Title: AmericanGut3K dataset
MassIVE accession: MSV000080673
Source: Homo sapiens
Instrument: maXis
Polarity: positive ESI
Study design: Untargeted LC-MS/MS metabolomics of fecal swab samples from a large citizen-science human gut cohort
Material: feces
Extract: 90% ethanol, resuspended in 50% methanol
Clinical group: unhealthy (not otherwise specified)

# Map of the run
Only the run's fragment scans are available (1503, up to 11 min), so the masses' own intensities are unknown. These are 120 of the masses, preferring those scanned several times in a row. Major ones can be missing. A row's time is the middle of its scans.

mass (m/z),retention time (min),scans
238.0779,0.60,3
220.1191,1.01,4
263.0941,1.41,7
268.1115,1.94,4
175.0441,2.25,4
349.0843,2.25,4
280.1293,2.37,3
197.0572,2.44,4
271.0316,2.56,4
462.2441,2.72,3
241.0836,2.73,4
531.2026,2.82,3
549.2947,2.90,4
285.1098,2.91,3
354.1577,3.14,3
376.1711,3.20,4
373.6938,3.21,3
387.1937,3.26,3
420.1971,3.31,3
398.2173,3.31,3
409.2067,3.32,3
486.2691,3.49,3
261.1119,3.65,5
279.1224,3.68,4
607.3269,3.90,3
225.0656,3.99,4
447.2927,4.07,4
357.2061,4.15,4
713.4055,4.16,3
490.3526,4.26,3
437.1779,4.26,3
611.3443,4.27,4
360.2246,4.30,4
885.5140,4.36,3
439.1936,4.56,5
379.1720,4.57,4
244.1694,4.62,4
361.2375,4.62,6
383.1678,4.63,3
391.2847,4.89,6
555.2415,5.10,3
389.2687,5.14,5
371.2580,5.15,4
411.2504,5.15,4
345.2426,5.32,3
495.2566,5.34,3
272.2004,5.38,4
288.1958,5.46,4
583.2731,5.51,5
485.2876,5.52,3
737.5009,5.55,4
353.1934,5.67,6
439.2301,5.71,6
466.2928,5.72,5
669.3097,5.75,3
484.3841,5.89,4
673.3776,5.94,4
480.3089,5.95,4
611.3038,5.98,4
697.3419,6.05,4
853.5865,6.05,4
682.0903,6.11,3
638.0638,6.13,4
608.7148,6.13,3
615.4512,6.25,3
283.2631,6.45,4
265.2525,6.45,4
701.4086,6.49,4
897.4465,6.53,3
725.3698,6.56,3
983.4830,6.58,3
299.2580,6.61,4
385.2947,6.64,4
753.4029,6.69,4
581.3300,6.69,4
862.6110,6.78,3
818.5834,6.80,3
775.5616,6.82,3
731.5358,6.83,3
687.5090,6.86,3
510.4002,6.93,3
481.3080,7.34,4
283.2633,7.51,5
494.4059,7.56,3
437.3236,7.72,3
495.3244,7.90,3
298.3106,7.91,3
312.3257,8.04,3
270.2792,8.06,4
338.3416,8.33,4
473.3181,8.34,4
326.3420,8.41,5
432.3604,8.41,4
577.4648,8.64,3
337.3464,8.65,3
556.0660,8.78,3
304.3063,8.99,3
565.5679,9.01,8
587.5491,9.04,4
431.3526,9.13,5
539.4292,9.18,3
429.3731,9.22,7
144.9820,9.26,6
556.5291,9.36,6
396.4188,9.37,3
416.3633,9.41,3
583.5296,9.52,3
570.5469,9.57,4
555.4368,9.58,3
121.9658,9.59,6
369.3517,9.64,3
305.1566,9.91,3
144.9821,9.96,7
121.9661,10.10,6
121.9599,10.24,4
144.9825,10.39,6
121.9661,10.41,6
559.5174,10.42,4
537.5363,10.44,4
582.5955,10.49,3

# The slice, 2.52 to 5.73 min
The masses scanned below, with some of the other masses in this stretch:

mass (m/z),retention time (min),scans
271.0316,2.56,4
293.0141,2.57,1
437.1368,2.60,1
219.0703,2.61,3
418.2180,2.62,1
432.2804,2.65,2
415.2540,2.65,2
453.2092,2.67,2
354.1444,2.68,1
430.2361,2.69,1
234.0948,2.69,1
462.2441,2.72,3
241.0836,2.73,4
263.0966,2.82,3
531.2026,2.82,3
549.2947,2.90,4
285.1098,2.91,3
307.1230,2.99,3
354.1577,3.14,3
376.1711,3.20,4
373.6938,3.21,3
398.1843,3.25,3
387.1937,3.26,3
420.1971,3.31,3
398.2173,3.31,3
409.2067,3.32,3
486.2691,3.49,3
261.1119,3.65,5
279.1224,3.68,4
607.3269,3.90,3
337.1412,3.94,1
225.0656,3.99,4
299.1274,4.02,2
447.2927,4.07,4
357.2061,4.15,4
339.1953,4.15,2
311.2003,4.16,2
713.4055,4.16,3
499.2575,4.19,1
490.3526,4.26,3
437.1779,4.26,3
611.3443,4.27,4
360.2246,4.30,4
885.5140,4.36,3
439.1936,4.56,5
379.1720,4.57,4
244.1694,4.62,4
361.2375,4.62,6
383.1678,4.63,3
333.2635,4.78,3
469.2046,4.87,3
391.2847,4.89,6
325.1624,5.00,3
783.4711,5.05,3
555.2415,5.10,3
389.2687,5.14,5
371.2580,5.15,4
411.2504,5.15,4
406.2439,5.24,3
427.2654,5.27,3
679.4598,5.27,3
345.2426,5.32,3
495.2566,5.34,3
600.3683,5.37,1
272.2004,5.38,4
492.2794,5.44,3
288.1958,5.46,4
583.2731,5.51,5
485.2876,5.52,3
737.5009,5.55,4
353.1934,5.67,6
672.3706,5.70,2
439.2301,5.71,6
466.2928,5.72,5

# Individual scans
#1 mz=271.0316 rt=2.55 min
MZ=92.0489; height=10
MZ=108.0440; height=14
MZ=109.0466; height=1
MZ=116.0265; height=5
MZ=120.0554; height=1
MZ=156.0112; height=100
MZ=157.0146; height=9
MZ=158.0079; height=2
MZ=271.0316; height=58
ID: Putatively sulfamethizole (C9H10N4O2S2, [M+H]+): c1cc(S(=O)(=O)Nc2nnc(C)s2)ccc1N.
Annotated peaks: 92.0489 C6H6N+ from *c1ccc(N)cc1 | 108.0440 C6H6NO+ | 116.0265 C3H6N3S+ | 156.0112 C6H6NO2S+ from *S(=O)(=O)c1ccc(N)cc1 | 158.0079 C6H8NS2+ | 271.0316 C9H11N4O2S2+ precursor

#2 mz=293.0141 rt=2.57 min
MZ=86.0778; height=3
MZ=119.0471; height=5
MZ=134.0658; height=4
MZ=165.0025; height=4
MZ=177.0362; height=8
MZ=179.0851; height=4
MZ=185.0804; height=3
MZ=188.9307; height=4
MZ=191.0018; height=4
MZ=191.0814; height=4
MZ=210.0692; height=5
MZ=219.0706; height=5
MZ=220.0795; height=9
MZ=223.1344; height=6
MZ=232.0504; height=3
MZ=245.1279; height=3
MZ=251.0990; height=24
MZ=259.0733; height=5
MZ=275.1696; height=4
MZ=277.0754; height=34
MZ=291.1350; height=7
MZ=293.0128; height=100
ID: Appears at about the same time as scan 1, and the two masses fit one molecule, C9H10N4O2S2, as [M+H]+ there and [M+Na]+ here. That would make the ion C9H10N4NaO2S2+.

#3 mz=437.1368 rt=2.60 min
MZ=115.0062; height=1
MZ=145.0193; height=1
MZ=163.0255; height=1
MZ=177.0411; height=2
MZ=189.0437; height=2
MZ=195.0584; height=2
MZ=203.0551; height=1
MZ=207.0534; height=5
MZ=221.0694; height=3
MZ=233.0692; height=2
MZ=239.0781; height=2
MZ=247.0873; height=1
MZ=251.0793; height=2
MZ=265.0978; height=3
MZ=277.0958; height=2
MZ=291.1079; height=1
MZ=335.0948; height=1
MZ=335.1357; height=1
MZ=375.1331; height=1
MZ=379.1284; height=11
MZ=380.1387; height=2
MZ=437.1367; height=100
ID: Likely metal adduct ion. (p = 0.59)

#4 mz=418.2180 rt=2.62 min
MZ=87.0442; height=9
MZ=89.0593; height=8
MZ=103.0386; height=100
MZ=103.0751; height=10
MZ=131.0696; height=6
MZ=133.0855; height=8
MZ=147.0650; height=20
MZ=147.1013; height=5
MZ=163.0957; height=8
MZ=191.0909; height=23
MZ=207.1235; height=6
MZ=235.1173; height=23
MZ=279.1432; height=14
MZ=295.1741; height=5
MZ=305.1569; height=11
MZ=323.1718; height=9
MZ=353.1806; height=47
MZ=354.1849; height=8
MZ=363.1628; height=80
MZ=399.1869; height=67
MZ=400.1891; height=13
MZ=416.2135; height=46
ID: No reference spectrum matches. No confident formula. Fragments with one fitting formula: 163.0957 C7H15O4+, 147.0650 C6H11O4+, 133.0855 C6H13O3+, 131.0696 C6H11O3+, 103.0751 C5H11O2+, 103.0386 C4H7O3+, 89.0593 C4H9O2+, 87.0442 C4H7O2+.

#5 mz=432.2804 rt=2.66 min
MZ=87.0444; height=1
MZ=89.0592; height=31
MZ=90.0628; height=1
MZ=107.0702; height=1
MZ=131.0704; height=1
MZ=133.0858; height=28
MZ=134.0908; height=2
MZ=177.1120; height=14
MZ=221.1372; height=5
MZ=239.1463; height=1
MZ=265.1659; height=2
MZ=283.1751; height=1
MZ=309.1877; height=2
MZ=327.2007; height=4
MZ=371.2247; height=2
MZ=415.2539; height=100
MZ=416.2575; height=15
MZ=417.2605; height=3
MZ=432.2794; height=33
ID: [M+NH4]+ of C18H38O10, probably Nonaethylene glycol, OCCOCCOCCOCCOCCOCCOCCOCCOCCO. (p = 0.87).
Possible structures for C18H38O10 [M+NH4]+ (probability): 87% Nonaethylene glycol, OCCOCCOCCOCCOCCOCCOCCOCCOCCO | 13% not listed
Annotated peaks: 89.0592 C4H9O2+ from *CCOCCO | 133.0858 C6H13O3+ from *CCOCCOCCO | 177.1120 C8H17O4+ from *CCOCCOCCOCCO | 221.1372 C10H21O5+ from *CCOCCOCCOCCOCCO | 327.2007 C14H31O8+ from *OCCOCCOCCOCCOCCOCCOCCO | 415.2539 C18H39O10+ (loss of NH3) | 432.2794 C18H42NO10+ precursor

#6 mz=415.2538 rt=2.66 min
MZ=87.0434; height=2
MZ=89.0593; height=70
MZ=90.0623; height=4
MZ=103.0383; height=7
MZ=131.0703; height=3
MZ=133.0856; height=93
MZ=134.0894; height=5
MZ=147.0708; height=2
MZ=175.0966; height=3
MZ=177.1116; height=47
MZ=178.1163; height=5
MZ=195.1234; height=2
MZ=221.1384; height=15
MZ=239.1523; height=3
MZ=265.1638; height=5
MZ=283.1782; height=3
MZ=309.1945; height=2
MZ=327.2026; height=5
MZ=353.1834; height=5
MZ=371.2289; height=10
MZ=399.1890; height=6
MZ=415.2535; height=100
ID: Comes out with scan 5, and together they fit one molecule, C18H38O10, as [M+NH4]+ there and [M+H]+ here. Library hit: Nonaethylene glycol; C18H38O10; [M+H]+; OCCOCCOCCOCCOCCOCCOCCOCCOCCO.
Annotated peaks: 87.0434 C4H7O2+ | 89.0593 C4H9O2+ from *CCOCCO | 131.0703 C6H11O3+ | 133.0856 C6H13O3+ from *CCOCCOCCO | 175.0966 C8H15O4+ | 177.1116 C8H17O4+ from *CCOCCOCCOCCO | 221.1384 C10H21O5+ from *CCOCCOCCOCCOCCO | 265.1638 C12H25O6+ from *CCOCCOCCOCCOCCOCCO | 415.2535 C18H39O10+ precursor

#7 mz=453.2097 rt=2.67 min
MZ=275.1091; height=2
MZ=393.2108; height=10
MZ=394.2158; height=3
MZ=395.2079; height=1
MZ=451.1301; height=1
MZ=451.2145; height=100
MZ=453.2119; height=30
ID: Comes out with scan 5, and the two masses fit one molecule, C18H38O10, as [M+NH4]+ there and [M+K]+ here. The ion is then C18H38KO10+.

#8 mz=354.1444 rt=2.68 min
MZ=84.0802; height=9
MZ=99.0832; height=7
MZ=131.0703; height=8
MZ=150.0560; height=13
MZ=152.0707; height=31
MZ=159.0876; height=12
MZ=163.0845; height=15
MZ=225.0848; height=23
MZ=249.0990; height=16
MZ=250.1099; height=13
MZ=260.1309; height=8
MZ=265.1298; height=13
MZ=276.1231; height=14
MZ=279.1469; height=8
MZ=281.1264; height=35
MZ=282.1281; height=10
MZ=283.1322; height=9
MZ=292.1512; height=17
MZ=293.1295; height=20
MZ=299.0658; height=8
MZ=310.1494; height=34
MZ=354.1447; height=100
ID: Best ion formula, uncertain: C19H20N3O4+. A better scan would help confirm this.

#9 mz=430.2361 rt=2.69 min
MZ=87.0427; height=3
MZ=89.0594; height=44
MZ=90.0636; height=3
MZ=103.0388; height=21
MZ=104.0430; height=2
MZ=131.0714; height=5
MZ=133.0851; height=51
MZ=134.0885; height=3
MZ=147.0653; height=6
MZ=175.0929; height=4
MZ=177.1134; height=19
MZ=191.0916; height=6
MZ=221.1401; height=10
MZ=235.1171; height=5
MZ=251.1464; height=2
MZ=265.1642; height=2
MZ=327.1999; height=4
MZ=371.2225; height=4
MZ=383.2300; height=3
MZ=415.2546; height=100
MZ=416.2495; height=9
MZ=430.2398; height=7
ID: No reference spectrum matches. No confident formula. Fragments with one fitting formula: 147.0653 C6H11O4+, 133.0851 C6H13O3+, 103.0388 C4H7O3+, 89.0594 C4H9O2+. Commonly read as 133.0851 (polyethylene glycol unit), 89.0594 (polyethylene glycol unit), though other structures fit.

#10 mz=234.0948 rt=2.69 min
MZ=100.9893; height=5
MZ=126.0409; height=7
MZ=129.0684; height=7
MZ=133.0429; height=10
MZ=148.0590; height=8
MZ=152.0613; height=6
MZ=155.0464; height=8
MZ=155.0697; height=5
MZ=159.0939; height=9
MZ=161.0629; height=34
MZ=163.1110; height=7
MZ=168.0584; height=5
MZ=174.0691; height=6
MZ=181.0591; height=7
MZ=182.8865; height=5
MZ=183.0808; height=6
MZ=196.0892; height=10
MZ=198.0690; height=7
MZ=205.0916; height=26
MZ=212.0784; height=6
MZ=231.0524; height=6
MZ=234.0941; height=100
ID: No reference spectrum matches. No confident formula. Fragments with one fitting formula: 155.0697 C8H11O3+.

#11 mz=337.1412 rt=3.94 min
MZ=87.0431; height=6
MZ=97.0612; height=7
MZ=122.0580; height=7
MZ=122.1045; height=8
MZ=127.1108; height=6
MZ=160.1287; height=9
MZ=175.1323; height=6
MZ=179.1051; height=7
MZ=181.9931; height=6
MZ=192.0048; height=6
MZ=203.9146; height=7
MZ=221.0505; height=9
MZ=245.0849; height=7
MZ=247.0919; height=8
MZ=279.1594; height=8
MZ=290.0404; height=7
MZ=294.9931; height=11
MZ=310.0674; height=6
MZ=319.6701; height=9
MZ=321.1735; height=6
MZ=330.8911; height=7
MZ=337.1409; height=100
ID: Best ion formula, uncertain: C19H22NaO4+. This ion alone may not settle the call.

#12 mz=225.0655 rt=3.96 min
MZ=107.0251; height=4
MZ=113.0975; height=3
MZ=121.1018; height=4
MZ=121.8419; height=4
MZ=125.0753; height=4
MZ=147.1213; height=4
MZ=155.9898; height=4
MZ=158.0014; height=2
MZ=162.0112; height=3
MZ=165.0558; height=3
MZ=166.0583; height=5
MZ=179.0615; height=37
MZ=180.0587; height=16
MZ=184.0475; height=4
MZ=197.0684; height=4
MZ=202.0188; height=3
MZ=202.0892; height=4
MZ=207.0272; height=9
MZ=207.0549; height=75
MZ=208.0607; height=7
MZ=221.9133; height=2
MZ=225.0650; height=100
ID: [M+H]+ of C13H8N2O2, probably phenazine-1-carboxylic acid, O=C(O)c1cccc2nc3ccccc3nc12. A better scan would help confirm this. (p = 0.88).
Possible structures for C13H8N2O2 [M+H]+ (probability): 88% phenazine-1-carboxylic acid, O=C(O)c1cccc2nc3ccccc3nc12 | 12% not listed
Annotated peaks: 207.0549 C13H7N2O+ (loss of H2O) | 225.0650 C13H9N2O2+ precursor

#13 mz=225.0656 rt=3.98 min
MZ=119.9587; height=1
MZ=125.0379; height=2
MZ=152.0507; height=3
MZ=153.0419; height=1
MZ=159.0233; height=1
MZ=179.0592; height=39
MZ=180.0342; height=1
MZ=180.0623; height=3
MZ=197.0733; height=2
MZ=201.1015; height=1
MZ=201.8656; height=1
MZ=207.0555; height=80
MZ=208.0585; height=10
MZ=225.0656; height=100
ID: [M+H]+ of C13H8N2O2, probably phenazine-1-carboxylic acid, O=C(O)c1cccc2nc3ccccc3nc12. (p = 0.89).
Possible structures for C13H8N2O2 [M+H]+ (probability): 89% phenazine-1-carboxylic acid, O=C(O)c1cccc2nc3ccccc3nc12 | 11% not listed
Annotated peaks: 179.0592 C12H7N2+ (loss of CH2O2) | 207.0555 C13H7N2O+ (loss of H2O) | 225.0656 C13H9N2O2+ precursor

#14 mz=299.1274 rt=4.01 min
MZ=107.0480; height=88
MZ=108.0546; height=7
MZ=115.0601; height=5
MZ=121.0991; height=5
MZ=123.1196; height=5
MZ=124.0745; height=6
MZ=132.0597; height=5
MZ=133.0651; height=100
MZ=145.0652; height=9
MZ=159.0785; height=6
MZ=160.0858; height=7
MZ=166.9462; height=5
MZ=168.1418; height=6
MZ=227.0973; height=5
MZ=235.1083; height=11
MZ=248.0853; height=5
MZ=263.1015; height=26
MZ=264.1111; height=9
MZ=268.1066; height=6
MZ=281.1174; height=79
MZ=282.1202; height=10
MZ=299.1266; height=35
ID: [M+H]+ of C18H18O4; a weak lead is Enterolactone, O=C1OCC(Cc2cccc(O)c2)C1Cc1cccc(O)c1 or something close to it. A better scan would help confirm this. (p = 0.67).
Possible structures for C18H18O4 [M+H]+ (probability): 31% Enterolactone, O=C1OCC(Cc2cccc(O)c2)C1Cc1cccc(O)c1 | 6% 3,4-bis[(4-hydroxyphenyl)methyl]oxolan-2-one, O=C1OCC(Cc2ccc(O)cc2)C1Cc1ccc(O)cc1 | 63% not listed
Annotated peaks: 107.0480 C7H7O+ | 133.0651 C9H9O+ | 145.0652 C10H9O+ | 281.1174 C18H17O3+ (loss of H2O) | 299.1266 C18H19O4+ precursor

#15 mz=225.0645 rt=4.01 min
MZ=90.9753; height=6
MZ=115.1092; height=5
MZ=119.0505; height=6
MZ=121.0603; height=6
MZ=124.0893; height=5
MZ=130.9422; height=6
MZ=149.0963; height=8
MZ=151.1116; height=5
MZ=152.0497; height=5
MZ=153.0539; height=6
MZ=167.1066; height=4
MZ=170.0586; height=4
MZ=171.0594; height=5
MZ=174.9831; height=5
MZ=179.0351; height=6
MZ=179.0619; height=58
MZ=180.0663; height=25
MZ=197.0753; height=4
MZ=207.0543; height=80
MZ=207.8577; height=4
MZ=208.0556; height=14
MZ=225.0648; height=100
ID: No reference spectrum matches. No confident formula. Precursor loses H2O to 207.0543.

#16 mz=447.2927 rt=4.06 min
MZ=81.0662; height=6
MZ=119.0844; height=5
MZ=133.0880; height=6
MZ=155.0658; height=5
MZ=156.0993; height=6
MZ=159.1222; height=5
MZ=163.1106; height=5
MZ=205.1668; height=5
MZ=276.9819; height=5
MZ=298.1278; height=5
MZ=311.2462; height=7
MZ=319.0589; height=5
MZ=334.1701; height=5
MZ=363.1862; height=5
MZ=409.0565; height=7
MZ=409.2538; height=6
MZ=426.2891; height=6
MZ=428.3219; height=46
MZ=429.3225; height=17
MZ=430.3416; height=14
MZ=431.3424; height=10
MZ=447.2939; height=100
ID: Best ion formula, uncertain: C21H44NaO8+. This ion alone may not settle the call.

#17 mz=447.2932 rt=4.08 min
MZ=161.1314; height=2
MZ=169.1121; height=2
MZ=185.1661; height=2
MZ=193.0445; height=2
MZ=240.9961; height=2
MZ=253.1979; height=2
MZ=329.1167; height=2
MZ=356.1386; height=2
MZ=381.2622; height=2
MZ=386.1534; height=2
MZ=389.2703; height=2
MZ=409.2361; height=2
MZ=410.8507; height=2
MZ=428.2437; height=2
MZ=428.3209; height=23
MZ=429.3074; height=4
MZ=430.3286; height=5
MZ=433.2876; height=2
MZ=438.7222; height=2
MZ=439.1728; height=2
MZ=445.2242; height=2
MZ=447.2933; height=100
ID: Best ion formula, uncertain: C21H44NaO8+. This ion alone may not settle the call.

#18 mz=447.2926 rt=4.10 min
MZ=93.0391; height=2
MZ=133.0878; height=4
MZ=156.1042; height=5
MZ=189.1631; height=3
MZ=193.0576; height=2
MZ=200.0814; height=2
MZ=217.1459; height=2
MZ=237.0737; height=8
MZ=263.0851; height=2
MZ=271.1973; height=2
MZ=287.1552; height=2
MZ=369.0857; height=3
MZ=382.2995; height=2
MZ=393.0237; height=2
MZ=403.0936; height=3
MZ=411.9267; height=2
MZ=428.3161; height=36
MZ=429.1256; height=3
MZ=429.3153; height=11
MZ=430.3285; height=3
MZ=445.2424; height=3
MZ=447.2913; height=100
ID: Best ion formula, uncertain: C21H44NaO8+. This ion alone may not settle the call.

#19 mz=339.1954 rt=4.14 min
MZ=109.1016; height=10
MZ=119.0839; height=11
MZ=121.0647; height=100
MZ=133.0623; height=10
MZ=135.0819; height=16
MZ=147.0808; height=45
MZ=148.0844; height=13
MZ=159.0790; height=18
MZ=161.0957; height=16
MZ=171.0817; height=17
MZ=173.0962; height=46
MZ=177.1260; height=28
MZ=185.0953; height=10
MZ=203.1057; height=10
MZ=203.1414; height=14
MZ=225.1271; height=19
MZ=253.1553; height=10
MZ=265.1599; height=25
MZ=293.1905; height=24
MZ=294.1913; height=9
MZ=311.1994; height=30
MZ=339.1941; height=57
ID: Ion formula C22H27O3+; adduct and structure open. A better scan would help confirm this. (p = 0.95).
Possible structures (probability): 20% vamorolone, CC1CC2C3CCC4=CC(=O)C=CC4(C)C3=CCC2(C)C1(O)C(=O)CO as [M+H-H2O]+ | 18% C=C1CC2C3CCC4=CC(=O)C=CC4(C)C3=CCC2(C)C1(O)C(C)=O as [M+H]+ | 11% CC12C=CC(=O)C=C1CCC1C2C=CC2(C)C1CCC21CCC(=O)O1 as [M+H]+ | 9% CC1CC2C3CCC4=CC(=O)C=CC4(C)C3C=CC2(C)C1(O)C(=O)CO as [M+H-H2O]+ | 42% not listed
Annotated peaks: 109.1016 C8H13+ | 121.0647 C8H9O+ | 147.0808 C10H11O+ | 161.0957 C11H13O+ | 173.0962 C12H13O+ | 177.1260 C12H17O+ | 185.0953 C13H13O+ | 203.1057 C13H15O2+ | 225.1271 C16H17O+ | 311.1994 C21H27O2+ (loss of CO) | 339.1941 C22H27O3+ precursor

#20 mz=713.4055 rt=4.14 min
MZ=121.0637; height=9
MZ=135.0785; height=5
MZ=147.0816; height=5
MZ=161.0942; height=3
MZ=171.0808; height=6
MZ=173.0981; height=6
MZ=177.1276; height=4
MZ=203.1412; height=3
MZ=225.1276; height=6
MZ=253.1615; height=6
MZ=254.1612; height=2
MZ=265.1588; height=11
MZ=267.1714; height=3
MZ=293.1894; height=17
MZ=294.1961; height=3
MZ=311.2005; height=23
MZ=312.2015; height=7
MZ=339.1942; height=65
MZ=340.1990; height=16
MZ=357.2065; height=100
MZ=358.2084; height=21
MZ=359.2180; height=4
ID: Ion formula C44H57O8+; adduct and structure open.

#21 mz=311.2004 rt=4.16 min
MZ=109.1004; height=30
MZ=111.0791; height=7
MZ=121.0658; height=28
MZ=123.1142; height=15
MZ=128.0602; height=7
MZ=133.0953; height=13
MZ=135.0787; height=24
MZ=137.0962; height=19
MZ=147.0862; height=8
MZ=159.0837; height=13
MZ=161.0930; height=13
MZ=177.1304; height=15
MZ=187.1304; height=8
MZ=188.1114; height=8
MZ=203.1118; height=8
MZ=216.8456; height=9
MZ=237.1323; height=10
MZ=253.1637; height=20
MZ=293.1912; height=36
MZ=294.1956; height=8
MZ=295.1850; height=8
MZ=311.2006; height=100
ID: Ion formula C21H27O2+; adduct and structure open. A better scan would help confirm this.

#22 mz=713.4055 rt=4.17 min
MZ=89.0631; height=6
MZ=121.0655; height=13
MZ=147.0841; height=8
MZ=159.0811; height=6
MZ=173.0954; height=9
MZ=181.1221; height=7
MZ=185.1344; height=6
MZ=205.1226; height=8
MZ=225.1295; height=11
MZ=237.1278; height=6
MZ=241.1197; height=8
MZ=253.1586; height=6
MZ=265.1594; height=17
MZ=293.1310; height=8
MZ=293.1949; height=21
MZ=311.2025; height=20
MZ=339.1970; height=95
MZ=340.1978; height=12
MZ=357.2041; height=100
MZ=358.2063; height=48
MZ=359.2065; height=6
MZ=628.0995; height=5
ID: Best ion formula, uncertain: C44H57O8+. This ion alone may not settle the call.

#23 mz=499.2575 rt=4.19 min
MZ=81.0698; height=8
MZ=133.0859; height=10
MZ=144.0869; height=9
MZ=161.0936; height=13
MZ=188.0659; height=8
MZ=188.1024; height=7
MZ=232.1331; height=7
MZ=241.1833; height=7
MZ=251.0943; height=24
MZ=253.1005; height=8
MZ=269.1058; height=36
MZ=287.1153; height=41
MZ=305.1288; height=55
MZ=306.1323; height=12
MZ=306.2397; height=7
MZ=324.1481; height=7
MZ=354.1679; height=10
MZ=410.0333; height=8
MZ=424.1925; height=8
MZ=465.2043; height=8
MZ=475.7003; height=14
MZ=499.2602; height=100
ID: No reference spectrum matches. No confident formula. Fragments with one fitting formula: 133.0859 C6H13O3+, 81.0698 C6H9+. Commonly read as 133.0859 (polyethylene glycol unit), though other structures fit.

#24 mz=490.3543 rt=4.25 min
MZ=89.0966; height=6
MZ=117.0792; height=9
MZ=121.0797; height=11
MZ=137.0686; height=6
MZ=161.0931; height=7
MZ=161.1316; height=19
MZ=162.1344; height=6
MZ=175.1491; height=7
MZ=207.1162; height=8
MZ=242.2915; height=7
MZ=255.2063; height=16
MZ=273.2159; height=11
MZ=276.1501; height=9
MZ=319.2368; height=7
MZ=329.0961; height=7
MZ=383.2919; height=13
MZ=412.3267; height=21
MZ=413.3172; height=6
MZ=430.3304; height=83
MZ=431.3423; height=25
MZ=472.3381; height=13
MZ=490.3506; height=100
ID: Best ion formula, uncertain: C29H48NO5+. A better scan would help confirm this.

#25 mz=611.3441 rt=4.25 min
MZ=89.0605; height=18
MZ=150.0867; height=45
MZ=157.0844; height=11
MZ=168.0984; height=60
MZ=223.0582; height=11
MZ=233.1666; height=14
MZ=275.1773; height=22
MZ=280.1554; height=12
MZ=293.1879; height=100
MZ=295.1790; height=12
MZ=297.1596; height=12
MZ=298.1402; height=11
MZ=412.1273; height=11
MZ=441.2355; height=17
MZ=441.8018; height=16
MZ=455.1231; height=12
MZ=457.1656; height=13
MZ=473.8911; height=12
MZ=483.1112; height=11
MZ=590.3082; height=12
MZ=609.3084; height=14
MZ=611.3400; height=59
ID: Likely formula C33H46N4O7 ([M+H]+, ion C33H47N4O7+). A better scan would help confirm this. (p = 0.79).
Annotated peaks: 150.0867 C4H12N3O3+ | 168.0984 C4H14N3O4+ | 223.0582 C9H9N3O4+• | 280.1554 C18H20N2O+• | 293.1879 C19H23N3+• | 295.1790 C19H23N2O+ | 297.1596 C18H21N2O2+ | 298.1402 C15H22O6+• | 611.3400 C33H47N4O7+ precursor

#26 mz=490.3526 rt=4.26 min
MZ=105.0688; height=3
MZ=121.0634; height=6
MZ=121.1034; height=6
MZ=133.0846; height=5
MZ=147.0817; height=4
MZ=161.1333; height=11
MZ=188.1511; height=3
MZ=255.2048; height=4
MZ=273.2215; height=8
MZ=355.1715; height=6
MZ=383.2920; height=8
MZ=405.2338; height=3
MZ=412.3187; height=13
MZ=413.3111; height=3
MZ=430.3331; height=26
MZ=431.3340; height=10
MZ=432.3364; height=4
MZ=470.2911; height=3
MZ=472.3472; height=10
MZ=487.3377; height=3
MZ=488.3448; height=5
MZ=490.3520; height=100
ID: Best ion formula, uncertain: C29H48NO5+.

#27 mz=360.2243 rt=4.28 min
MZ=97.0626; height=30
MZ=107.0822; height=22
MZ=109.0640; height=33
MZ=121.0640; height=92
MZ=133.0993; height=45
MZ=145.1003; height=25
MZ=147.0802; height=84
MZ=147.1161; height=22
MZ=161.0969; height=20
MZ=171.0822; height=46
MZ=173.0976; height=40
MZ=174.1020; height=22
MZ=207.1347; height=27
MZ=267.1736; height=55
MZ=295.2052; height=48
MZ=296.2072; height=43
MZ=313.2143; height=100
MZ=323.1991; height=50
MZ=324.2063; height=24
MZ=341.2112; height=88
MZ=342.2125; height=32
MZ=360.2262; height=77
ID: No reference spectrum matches. No confident formula. Precursor loses CH2O2 + H2O to 296.2072. Fragments with one fitting formula: 147.1161 C11H15+.

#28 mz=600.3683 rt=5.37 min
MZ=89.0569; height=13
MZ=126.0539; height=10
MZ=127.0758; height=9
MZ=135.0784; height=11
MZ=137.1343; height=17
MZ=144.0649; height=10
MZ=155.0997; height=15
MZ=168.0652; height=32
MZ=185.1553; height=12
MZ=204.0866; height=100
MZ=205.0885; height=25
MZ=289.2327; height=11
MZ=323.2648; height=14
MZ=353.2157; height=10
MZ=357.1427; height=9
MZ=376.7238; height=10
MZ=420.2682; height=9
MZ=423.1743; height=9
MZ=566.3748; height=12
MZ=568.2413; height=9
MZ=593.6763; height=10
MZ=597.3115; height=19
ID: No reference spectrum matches. No confident formula. Fragments with one fitting formula: 168.0652 C8H10NO3+, 144.0649 C6H10NO3+.

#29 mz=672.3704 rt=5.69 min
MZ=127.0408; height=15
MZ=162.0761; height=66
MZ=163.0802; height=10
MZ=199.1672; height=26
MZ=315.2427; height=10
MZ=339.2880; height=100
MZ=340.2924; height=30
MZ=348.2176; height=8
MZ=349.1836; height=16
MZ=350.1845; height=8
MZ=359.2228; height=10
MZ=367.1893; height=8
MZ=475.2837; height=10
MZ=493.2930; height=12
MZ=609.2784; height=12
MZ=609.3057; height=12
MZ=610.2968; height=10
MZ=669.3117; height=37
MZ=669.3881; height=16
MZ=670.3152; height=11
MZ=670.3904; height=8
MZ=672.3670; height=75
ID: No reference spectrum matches. No confident formula. Fragments with one fitting formula: 162.0761 C6H12NO4+.

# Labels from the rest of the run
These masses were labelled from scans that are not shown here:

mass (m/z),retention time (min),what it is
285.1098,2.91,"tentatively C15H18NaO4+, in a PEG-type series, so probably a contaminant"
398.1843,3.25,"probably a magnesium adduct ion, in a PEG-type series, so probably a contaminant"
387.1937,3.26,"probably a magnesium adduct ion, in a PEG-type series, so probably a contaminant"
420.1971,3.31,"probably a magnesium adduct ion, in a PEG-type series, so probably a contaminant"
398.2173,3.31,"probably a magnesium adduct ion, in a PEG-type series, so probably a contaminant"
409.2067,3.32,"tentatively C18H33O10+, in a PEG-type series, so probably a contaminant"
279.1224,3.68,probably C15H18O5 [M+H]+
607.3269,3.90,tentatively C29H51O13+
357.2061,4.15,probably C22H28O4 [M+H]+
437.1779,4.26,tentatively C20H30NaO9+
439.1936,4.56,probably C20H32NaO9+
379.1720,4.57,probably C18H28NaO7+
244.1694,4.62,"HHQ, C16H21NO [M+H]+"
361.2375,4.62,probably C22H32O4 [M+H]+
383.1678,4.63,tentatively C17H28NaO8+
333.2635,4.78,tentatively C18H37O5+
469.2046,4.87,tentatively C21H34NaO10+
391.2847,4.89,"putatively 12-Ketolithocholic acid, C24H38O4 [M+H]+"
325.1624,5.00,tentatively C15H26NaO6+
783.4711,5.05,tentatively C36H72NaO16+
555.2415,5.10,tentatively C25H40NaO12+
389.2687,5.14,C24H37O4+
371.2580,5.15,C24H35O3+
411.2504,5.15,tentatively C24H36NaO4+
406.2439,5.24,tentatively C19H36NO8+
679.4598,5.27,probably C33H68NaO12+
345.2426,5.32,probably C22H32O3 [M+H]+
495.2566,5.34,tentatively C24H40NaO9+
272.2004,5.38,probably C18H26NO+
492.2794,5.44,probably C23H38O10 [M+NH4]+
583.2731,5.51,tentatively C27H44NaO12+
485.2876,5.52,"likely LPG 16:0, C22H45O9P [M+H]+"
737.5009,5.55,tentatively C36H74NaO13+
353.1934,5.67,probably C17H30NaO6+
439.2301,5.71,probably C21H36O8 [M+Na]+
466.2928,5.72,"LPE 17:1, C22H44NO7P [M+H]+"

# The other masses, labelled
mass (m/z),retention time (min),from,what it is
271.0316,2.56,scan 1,"putatively sulfamethizole, C9H10N4O2S2 [M+H]+, often an added standard"
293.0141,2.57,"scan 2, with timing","probably [M+Na]+ of the molecule that gives 271.0316 (putatively sulfamethizole), often an added standard"
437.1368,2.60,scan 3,probably a metal adduct ion
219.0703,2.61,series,"likely a PEG-type polymer or detergent, one of a series with steps of C2H4O"
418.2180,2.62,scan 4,no label
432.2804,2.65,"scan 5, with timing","probably [M+NH4]+ of the molecule that gives 415.2540 (putatively Nonaethylene glycol), usually a lab contaminant"
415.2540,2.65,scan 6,"putatively Nonaethylene glycol, C18H38O10 [M+H]+, usually a lab contaminant"
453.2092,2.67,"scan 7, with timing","probably [M+K]+ of the molecule that gives 415.2540 (putatively Nonaethylene glycol), usually a lab contaminant"
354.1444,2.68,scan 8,tentatively C19H20N3O4+
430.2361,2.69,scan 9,no label
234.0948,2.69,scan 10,no label
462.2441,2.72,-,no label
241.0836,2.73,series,"likely a PEG-type polymer or detergent, one of a series with steps of C2H4O"
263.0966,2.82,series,"likely a PEG-type polymer or detergent, one of a series with steps of C2H4O"
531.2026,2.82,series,"likely a PEG-type polymer or detergent, one of a series with steps of C2H4O"
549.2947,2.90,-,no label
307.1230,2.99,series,"likely a PEG-type polymer or detergent, one of a series with steps of C2H4O"
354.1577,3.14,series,"likely a PEG-type polymer or detergent, one of a series with steps of C2H4O"
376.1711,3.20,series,"likely a PEG-type polymer or detergent, one of a series with steps of C2H4O"
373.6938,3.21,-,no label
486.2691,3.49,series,"likely a PEG-type polymer or detergent, one of a series with steps of C2H4O"
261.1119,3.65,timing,probably [M+H-H2O]+ of the molecule that gives 279.1224 (C15H18O5)
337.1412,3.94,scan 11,tentatively C19H22NaO4+
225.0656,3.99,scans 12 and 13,"likely phenazine-1-carboxylic acid, C13H8N2O2 [M+H]+"
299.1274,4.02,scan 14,"tentatively Enterolactone or an isomer, C18H18O4 [M+H]+"
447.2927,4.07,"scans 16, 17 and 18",tentatively C21H44NaO8+
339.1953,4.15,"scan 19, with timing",probably [M+H-H2O]+ of the molecule that gives 357.2061 (C22H28O4)
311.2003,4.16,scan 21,probably C21H27O2+
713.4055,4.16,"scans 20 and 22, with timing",probably [2M+H]+ of the molecule that gives 357.2061 (C22H28O4)
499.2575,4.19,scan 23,no label
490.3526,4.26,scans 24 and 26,tentatively C29H48NO5+
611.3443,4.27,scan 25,probably C33H46N4O7 [M+H]+
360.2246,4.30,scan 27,no label
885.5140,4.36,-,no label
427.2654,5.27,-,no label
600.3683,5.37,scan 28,no label
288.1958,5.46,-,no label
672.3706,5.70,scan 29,no label

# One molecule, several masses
- At 2.56 min, 2 masses probably come from one molecule, putatively sulfamethizole (C9H10N4O2S2), often an added standard: 271.0316 [M+H]+ and 293.0141 [M+Na]+.
- At 2.65 min, 3 masses probably come from one molecule, putatively Nonaethylene glycol (C18H38O10), usually a lab contaminant: 415.2540 [M+H]+, 432.2804 [M+NH4]+ and 453.2092 [M+K]+.
- At 3.68 min, 2 masses probably come from one molecule, C15H18O5: 279.1224 [M+H]+ and 261.1119 [M+H-H2O]+.
- At 4.15 min, 3 masses probably come from one molecule, C22H28O4: 357.2061 [M+H]+, 339.1953 [M+H-H2O]+ and 713.4055 [2M+H]+.